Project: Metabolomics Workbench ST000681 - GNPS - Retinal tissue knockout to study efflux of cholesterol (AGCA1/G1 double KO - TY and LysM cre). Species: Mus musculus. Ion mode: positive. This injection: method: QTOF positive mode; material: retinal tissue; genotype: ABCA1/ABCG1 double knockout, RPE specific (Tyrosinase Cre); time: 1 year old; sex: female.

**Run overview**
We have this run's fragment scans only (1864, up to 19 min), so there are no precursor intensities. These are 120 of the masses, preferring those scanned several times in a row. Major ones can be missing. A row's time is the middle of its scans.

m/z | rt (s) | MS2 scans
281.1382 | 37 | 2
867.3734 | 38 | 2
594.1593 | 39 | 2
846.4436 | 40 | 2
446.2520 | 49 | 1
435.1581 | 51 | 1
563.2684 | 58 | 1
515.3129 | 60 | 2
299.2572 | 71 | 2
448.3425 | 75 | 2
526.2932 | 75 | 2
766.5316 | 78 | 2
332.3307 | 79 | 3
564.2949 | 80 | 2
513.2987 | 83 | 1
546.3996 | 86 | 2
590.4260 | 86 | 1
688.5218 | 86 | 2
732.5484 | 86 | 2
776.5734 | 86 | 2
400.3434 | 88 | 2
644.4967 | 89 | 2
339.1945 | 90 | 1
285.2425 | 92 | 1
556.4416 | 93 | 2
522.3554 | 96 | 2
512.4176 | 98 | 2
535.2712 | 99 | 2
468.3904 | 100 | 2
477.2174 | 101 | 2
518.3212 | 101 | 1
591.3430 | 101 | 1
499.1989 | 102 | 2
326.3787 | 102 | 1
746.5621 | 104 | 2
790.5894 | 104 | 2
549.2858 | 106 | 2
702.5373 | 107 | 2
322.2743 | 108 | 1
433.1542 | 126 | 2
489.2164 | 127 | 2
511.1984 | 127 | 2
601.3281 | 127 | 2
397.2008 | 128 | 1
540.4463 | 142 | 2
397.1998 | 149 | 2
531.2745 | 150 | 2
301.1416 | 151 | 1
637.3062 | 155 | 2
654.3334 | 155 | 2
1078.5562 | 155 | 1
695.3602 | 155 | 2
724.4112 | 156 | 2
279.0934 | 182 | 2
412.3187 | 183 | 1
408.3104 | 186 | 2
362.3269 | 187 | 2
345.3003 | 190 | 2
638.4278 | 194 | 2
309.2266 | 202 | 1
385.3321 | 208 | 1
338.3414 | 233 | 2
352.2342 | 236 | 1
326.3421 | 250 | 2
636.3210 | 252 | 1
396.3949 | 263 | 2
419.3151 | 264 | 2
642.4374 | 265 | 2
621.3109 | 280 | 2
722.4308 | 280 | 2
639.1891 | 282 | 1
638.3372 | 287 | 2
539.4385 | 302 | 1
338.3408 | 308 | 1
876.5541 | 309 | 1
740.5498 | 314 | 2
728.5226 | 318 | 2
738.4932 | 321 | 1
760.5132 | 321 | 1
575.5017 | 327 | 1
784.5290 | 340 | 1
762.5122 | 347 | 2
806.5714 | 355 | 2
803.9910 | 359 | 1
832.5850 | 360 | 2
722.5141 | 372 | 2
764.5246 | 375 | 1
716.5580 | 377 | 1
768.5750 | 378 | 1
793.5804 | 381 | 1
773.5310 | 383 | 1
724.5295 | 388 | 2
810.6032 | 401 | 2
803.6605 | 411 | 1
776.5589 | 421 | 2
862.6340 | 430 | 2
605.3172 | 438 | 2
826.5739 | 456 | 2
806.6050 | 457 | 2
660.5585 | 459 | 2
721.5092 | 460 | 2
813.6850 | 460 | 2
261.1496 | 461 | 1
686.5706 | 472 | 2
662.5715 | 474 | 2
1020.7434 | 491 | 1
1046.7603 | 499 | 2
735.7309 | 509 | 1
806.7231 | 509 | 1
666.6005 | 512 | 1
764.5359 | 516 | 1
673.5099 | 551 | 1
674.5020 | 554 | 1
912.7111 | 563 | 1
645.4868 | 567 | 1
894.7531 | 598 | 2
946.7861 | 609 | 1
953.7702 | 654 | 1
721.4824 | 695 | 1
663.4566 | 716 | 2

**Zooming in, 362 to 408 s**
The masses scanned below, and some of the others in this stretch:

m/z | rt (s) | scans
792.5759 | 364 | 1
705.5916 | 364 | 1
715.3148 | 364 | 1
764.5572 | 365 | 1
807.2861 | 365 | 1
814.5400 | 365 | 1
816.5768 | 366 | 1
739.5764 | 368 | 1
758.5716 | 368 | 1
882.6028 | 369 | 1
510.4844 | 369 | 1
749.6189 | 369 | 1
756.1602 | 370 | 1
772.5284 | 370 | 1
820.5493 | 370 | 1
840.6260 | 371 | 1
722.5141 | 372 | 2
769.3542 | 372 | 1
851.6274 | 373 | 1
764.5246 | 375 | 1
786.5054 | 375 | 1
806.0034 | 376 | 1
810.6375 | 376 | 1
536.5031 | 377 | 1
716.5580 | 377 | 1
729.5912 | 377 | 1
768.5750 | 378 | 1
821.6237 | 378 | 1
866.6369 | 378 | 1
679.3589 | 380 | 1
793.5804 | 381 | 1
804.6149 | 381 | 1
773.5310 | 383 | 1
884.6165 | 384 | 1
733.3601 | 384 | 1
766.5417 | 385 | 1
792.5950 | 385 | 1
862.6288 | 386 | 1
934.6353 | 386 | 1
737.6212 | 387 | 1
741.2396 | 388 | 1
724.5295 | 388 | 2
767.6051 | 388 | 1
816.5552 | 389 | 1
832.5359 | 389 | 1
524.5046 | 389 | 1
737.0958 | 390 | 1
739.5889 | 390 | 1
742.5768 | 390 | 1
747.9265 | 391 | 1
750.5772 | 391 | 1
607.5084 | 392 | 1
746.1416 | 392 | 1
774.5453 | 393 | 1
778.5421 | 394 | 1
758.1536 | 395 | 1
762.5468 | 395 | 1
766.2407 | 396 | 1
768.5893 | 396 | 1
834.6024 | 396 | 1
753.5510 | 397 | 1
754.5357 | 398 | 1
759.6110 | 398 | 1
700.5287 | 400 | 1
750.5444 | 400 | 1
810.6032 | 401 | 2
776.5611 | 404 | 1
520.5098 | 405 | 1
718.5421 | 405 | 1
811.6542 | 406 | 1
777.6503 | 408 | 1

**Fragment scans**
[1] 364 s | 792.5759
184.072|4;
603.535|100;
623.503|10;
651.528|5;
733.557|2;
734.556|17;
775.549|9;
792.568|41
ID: [M+NH4]+ of PG 36:2, C42H79O10P (rule-based lipid annotation).
Peaks:
- m/z 603.535 C39H71O4+
- m/z 775.549 C42H80O10P+ loss of NH3
- m/z 792.568 precursor

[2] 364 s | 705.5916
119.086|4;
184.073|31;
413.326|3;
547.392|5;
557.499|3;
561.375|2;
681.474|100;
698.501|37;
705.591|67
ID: The ion is C39H82N2O6P+. Much of the strong signal is not assigned to this ion.

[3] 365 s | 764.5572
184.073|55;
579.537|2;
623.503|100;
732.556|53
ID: [M+H]+ of PC O-36:6, C44H78NO7P (rule-based lipid annotation).
Peaks:
- m/z 184.073 C5H15NO4P+

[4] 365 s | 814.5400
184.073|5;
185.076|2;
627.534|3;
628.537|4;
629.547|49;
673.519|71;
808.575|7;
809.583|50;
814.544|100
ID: Level 4: C47H77NO8P+.
Peaks:
- m/z 184.073 C5H15NO4P+
- m/z 629.547 C41H73O4+
- m/z 673.519 C45H69O4+
- m/z 814.544 precursor

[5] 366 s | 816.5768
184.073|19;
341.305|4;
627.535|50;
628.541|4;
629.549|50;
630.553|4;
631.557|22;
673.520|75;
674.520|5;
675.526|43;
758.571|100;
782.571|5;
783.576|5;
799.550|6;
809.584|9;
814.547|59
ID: Formula only (level 4): ion C44H83NO10P+; adduct uncertain.
Peaks:
- m/z 184.073 C5H15NO4P+
- m/z 341.305 C21H41O3+
- m/z 627.535 C41H71O4+
- m/z 629.549 C41H73O4+
- m/z 673.520 C41H72NO4P+•
- m/z 758.571 C42H81NO8P+ loss of C2H2O2
- m/z 799.550 C44H80O10P+ loss of NH3

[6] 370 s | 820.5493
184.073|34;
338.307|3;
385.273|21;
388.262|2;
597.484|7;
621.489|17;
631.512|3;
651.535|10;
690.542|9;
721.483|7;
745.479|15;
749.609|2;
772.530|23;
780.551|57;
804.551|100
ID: Best ion formula, uncertain: C46H79NO9P+. (p = 0.65).
Peaks:
- m/z 184.073 C5H15NO4P+
- m/z 621.489 C41H65O4+
- m/z 745.479 C43H70O8P+ loss of C3H9NO
- m/z 772.530 C45H75NO7P+ loss of CH4O2

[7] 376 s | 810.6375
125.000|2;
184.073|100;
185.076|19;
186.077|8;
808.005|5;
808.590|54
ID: Best ion formula, uncertain: C47H89NO7P+. (p = 0.87).
Peaks:
- m/z 184.073 C5H15NO4P+

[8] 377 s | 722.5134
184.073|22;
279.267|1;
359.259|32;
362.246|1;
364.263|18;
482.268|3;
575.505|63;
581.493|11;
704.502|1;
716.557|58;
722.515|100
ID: The ion is C41H73NO7P+. (p = 0.99).
Peaks:
- m/z 184.073 C5H15NO4P+
- m/z 359.259 C23H35O3+
- m/z 482.268 C25H41NO6P+
- m/z 575.505 C37H67O4+
- m/z 581.493 C39H65O3+
- m/z 722.515 precursor

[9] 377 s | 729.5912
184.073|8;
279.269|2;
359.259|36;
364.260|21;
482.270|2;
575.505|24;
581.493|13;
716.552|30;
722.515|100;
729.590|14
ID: Best ion formula, uncertain: C41H82N2O6P+. Much of the strong signal is not assigned to this ion.

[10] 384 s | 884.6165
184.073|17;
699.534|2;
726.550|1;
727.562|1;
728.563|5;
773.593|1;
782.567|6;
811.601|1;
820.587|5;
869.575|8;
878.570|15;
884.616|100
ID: phosphatidylcholine; PC 44:9; C52H86NO8P; [M+H]+.
Peaks:
- m/z 184.073 C5H15NO4P+
- m/z 728.563 C48H74NO4+
- m/z 811.601 C50H84O6P+ loss of C2H3NO2
- m/z 820.587 C47H83NO8P+ loss of C5H4
- m/z 884.616 precursor

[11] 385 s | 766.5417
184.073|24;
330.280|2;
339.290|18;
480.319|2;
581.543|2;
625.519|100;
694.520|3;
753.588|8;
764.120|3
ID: The ion is C43H77NO8P+. (p = 1.00).
Peaks:
- m/z 184.073 C5H15NO4P+
- m/z 339.290 C21H39O3+
- m/z 625.519 C41H69O4+

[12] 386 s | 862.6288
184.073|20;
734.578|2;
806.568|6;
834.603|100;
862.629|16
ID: Best ion formula, uncertain: C50H89NO8P+. (p = 0.54).
Peaks:
- m/z 184.073 C5H15NO4P+
- m/z 806.568 C46H81NO8P+ loss of C4H8
- m/z 834.603 C48H85NO8P+ loss of C2H4
- m/z 862.629 precursor

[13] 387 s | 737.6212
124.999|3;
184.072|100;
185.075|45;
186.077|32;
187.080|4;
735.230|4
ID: Tentatively the lipid PC O-32:0 (C40H82NO7P, [M+NH4]+). (p = 0.61).
Peaks:
- m/z 184.072 C5H15NO4P+

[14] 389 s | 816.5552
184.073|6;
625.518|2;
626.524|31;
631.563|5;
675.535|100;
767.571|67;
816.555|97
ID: Best ion formula, uncertain: C47H79NO8P+. (p = 0.89).
Peaks:
- m/z 184.073 C5H15NO4P+
- m/z 626.524 C37H73NO4P+
- m/z 631.563 C41H75O4+
- m/z 675.535 C45H71O4+
- m/z 816.555 precursor

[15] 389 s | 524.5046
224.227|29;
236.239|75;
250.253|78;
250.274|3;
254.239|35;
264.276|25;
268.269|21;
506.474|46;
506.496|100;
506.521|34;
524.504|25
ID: Best ion formula, uncertain: C33H66NO3+.

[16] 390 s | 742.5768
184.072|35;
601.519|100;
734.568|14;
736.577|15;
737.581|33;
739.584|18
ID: Appears at about the same time as scan 13, and together they fit one molecule, C40H82NO7P, as [M+NH4]+ there and [M+Na]+ here. Without that clue: Best ion formula, uncertain: C42H81NO7P+. (p = 0.66).
Peaks:
- m/z 184.072 C5H15NO4P+
- m/z 601.519 C39H69O4+

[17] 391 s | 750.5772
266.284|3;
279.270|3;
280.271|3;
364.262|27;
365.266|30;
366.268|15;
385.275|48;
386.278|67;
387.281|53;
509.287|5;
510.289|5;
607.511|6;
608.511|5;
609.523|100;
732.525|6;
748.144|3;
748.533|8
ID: Formula candidates: C42H82NNaO6P+, score 0.18.

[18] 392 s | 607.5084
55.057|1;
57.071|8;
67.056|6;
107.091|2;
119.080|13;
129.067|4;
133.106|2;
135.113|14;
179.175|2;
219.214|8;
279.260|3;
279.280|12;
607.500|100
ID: Fragments with one fitting formula: 135.113 C5H15N2O2+, 57.071 C4H9+.

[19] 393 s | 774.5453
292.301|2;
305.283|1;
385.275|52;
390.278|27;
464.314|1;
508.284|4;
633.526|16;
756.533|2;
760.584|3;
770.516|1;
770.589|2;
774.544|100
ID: The ion is C45H77NO7P+. (p = 1.00).
Peaks:
- m/z 385.275 C25H37O3+
- m/z 508.284 C27H43NO6P+
- m/z 633.526 C43H69O3+
- m/z 756.533 C45H75NO6P+ loss of H2O
- m/z 774.544 precursor

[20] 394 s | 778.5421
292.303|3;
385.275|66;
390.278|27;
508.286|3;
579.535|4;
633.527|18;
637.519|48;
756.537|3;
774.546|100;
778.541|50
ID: Level 3: PE 39:6 | C44H76NO8P | [M+H]+.
Peaks:
- m/z 385.275 C25H37O3+
- m/z 637.519 C42H69O4+
- m/z 778.541 precursor

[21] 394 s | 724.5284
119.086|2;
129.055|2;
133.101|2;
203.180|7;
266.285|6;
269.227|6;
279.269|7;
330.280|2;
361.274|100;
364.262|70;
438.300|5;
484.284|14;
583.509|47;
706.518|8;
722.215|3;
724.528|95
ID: The ion is C41H75NO7P+. (p = 1.00).
Peaks:
- m/z 203.180 C15H23+
- m/z 266.285 C18H36N+
- m/z 269.227 C20H29+
- m/z 279.269 C19H35O+
- m/z 361.274 C23H37O3+
- m/z 438.300 C21H45NO6P+
- m/z 484.284 C25H43NO6P+
- m/z 583.509 C39H67O3+
- m/z 706.518 C41H73NO6P+ loss of H2O
- m/z 724.528 precursor

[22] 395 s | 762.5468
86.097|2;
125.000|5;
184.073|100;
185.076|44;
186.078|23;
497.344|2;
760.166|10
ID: [M+H]+ of PC O-36:7, C44H76NO7P (rule-based lipid annotation).
Peaks:
- m/z 125.000 C2H6O4P+
- m/z 184.073 C5H15NO4P+

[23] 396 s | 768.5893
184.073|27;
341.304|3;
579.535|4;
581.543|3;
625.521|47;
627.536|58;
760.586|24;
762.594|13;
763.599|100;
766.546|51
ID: Best ion formula, uncertain: C44H83NO7P+. This scan alone may not settle the call.

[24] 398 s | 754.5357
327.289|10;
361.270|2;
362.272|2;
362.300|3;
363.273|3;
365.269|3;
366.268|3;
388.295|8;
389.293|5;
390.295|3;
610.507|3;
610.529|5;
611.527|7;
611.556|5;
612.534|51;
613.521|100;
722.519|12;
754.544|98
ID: Level 3: PE 37:4 | C42H76NO8P | [M+H]+.
Peaks:
- m/z 327.289 C20H39O3+
- m/z 388.295 C21H43NO3P+
- m/z 610.529 C37H73NO3P+
- m/z 612.534 C40H70NO3+
- m/z 613.521 C40H69O4+
- m/z 754.544 precursor

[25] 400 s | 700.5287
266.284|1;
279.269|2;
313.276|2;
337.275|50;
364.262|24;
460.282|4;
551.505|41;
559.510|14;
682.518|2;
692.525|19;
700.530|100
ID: Ion C39H75NO7P+, likely [M+H]+ of C39H74NO7P; structure open. (p = 0.99).
Peaks:
- m/z 279.269 C19H35O+
- m/z 337.275 C21H37O3+
- m/z 460.282 C23H43NO6P+
- m/z 559.510 C37H67O3+
- m/z 700.530 precursor

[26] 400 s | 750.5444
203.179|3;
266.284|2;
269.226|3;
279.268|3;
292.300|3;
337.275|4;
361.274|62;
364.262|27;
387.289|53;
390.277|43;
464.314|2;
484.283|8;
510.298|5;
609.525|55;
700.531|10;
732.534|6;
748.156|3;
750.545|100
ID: Ion C43H77NO7P+, likely [M+H]+ of C43H76NO7P; structure open. (p = 0.97).
Peaks:
- m/z 203.179 C15H23+
- m/z 269.226 C20H29+
- m/z 279.268 C19H35O+
- m/z 292.300 C20H38N+
- m/z 361.274 C23H37O3+
- m/z 387.289 C25H39O3+
- m/z 484.283 C25H43NO6P+
- m/z 510.298 C27H45NO6P+
- m/z 609.525 C41H69O3+
- m/z 700.531 C39H75NO7P+ loss of C4H2
- m/z 732.534 C43H75NO6P+ loss of H2O
- m/z 750.545 precursor

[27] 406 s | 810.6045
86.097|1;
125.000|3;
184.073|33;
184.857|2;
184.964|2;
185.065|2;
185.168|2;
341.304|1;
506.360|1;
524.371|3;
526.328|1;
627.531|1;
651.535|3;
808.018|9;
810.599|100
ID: Level 3: PC 38:4 | C46H84NO8P | [M+H]+.
Peaks:
- m/z 125.000 C2H6O4P+
- m/z 184.073 C5H15NO4P+
- m/z 524.371 C26H55NO7P+
- m/z 526.328 C28H49NO6P+
- m/z 810.599 precursor

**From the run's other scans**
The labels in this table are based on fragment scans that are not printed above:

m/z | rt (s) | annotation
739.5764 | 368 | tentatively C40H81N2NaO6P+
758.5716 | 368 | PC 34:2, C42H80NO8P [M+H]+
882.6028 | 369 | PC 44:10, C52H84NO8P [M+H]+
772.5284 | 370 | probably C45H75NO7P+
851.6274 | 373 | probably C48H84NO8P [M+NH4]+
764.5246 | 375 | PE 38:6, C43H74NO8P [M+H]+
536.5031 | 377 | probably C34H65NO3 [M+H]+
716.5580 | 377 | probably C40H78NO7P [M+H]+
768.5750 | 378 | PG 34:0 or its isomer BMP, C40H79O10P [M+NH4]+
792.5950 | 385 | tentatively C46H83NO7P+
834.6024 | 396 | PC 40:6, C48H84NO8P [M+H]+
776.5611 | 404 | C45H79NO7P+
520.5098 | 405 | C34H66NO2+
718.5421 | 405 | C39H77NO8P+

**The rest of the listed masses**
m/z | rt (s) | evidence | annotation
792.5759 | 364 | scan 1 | PG 36:2 or its isomer BMP, C42H79O10P [M+NH4]+
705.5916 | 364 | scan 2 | probably C39H82N2O6P+ (the spectrum may be mixed)
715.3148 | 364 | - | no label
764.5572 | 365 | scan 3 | PC O-36:6, C44H78NO7P [M+H]+
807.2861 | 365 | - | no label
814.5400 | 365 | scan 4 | C47H77NO8P+
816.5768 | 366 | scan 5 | C44H83NO10P+
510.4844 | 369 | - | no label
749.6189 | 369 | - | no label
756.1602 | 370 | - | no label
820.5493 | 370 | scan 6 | tentatively C46H79NO9P+
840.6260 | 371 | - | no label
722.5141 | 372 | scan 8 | C41H73NO7P+
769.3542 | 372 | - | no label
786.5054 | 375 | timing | probably [M+Na]+ of the molecule that gives 764.5246 (PE 38:6)
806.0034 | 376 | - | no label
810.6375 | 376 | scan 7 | tentatively C47H89NO7P+
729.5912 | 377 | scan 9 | tentatively C41H82N2O6P+ (the spectrum may be mixed)
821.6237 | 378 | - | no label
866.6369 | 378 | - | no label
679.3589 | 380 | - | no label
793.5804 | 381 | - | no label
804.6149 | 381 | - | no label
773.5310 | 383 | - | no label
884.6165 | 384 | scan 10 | PC 44:9, C52H86NO8P [M+H]+
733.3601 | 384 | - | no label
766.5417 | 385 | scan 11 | C43H77NO8P+
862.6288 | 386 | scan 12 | tentatively C50H89NO8P+
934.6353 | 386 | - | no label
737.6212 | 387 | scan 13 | tentatively PC O-32:0, C40H82NO7P [M+NH4]+
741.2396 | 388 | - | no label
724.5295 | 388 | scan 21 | C41H75NO7P+
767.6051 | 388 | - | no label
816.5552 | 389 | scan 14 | tentatively C47H79NO8P+
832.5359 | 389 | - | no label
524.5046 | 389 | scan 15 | tentatively C33H66NO3+
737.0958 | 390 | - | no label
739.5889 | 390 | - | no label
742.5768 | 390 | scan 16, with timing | tentatively C42H81NO7P+, though it may just be [M+Na]+ of the molecule that gives 737.6212 (tentatively PC O-32:0)
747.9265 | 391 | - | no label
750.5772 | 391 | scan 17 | no label
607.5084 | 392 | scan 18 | no label
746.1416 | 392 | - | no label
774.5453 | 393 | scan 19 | C45H77NO7P+
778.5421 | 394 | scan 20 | PE 39:6, C44H76NO8P [M+H]+
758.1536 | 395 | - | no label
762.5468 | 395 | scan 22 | PC O-36:7, C44H76NO7P [M+H]+
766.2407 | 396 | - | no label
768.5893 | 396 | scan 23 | tentatively C44H83NO7P+
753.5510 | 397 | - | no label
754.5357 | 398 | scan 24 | PE 37:4, C42H76NO8P [M+H]+
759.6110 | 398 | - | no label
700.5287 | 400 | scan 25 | probably C39H74NO7P [M+H]+
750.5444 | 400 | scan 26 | probably C43H76NO7P [M+H]+
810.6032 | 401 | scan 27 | PC 38:4, C46H84NO8P [M+H]+
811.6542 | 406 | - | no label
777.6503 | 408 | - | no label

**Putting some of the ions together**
- At 375 s, 2 masses probably come from one molecule, PE 38:6 (C43H74NO8P): 764.5246 [M+H]+ and 786.5054 [M+Na]+.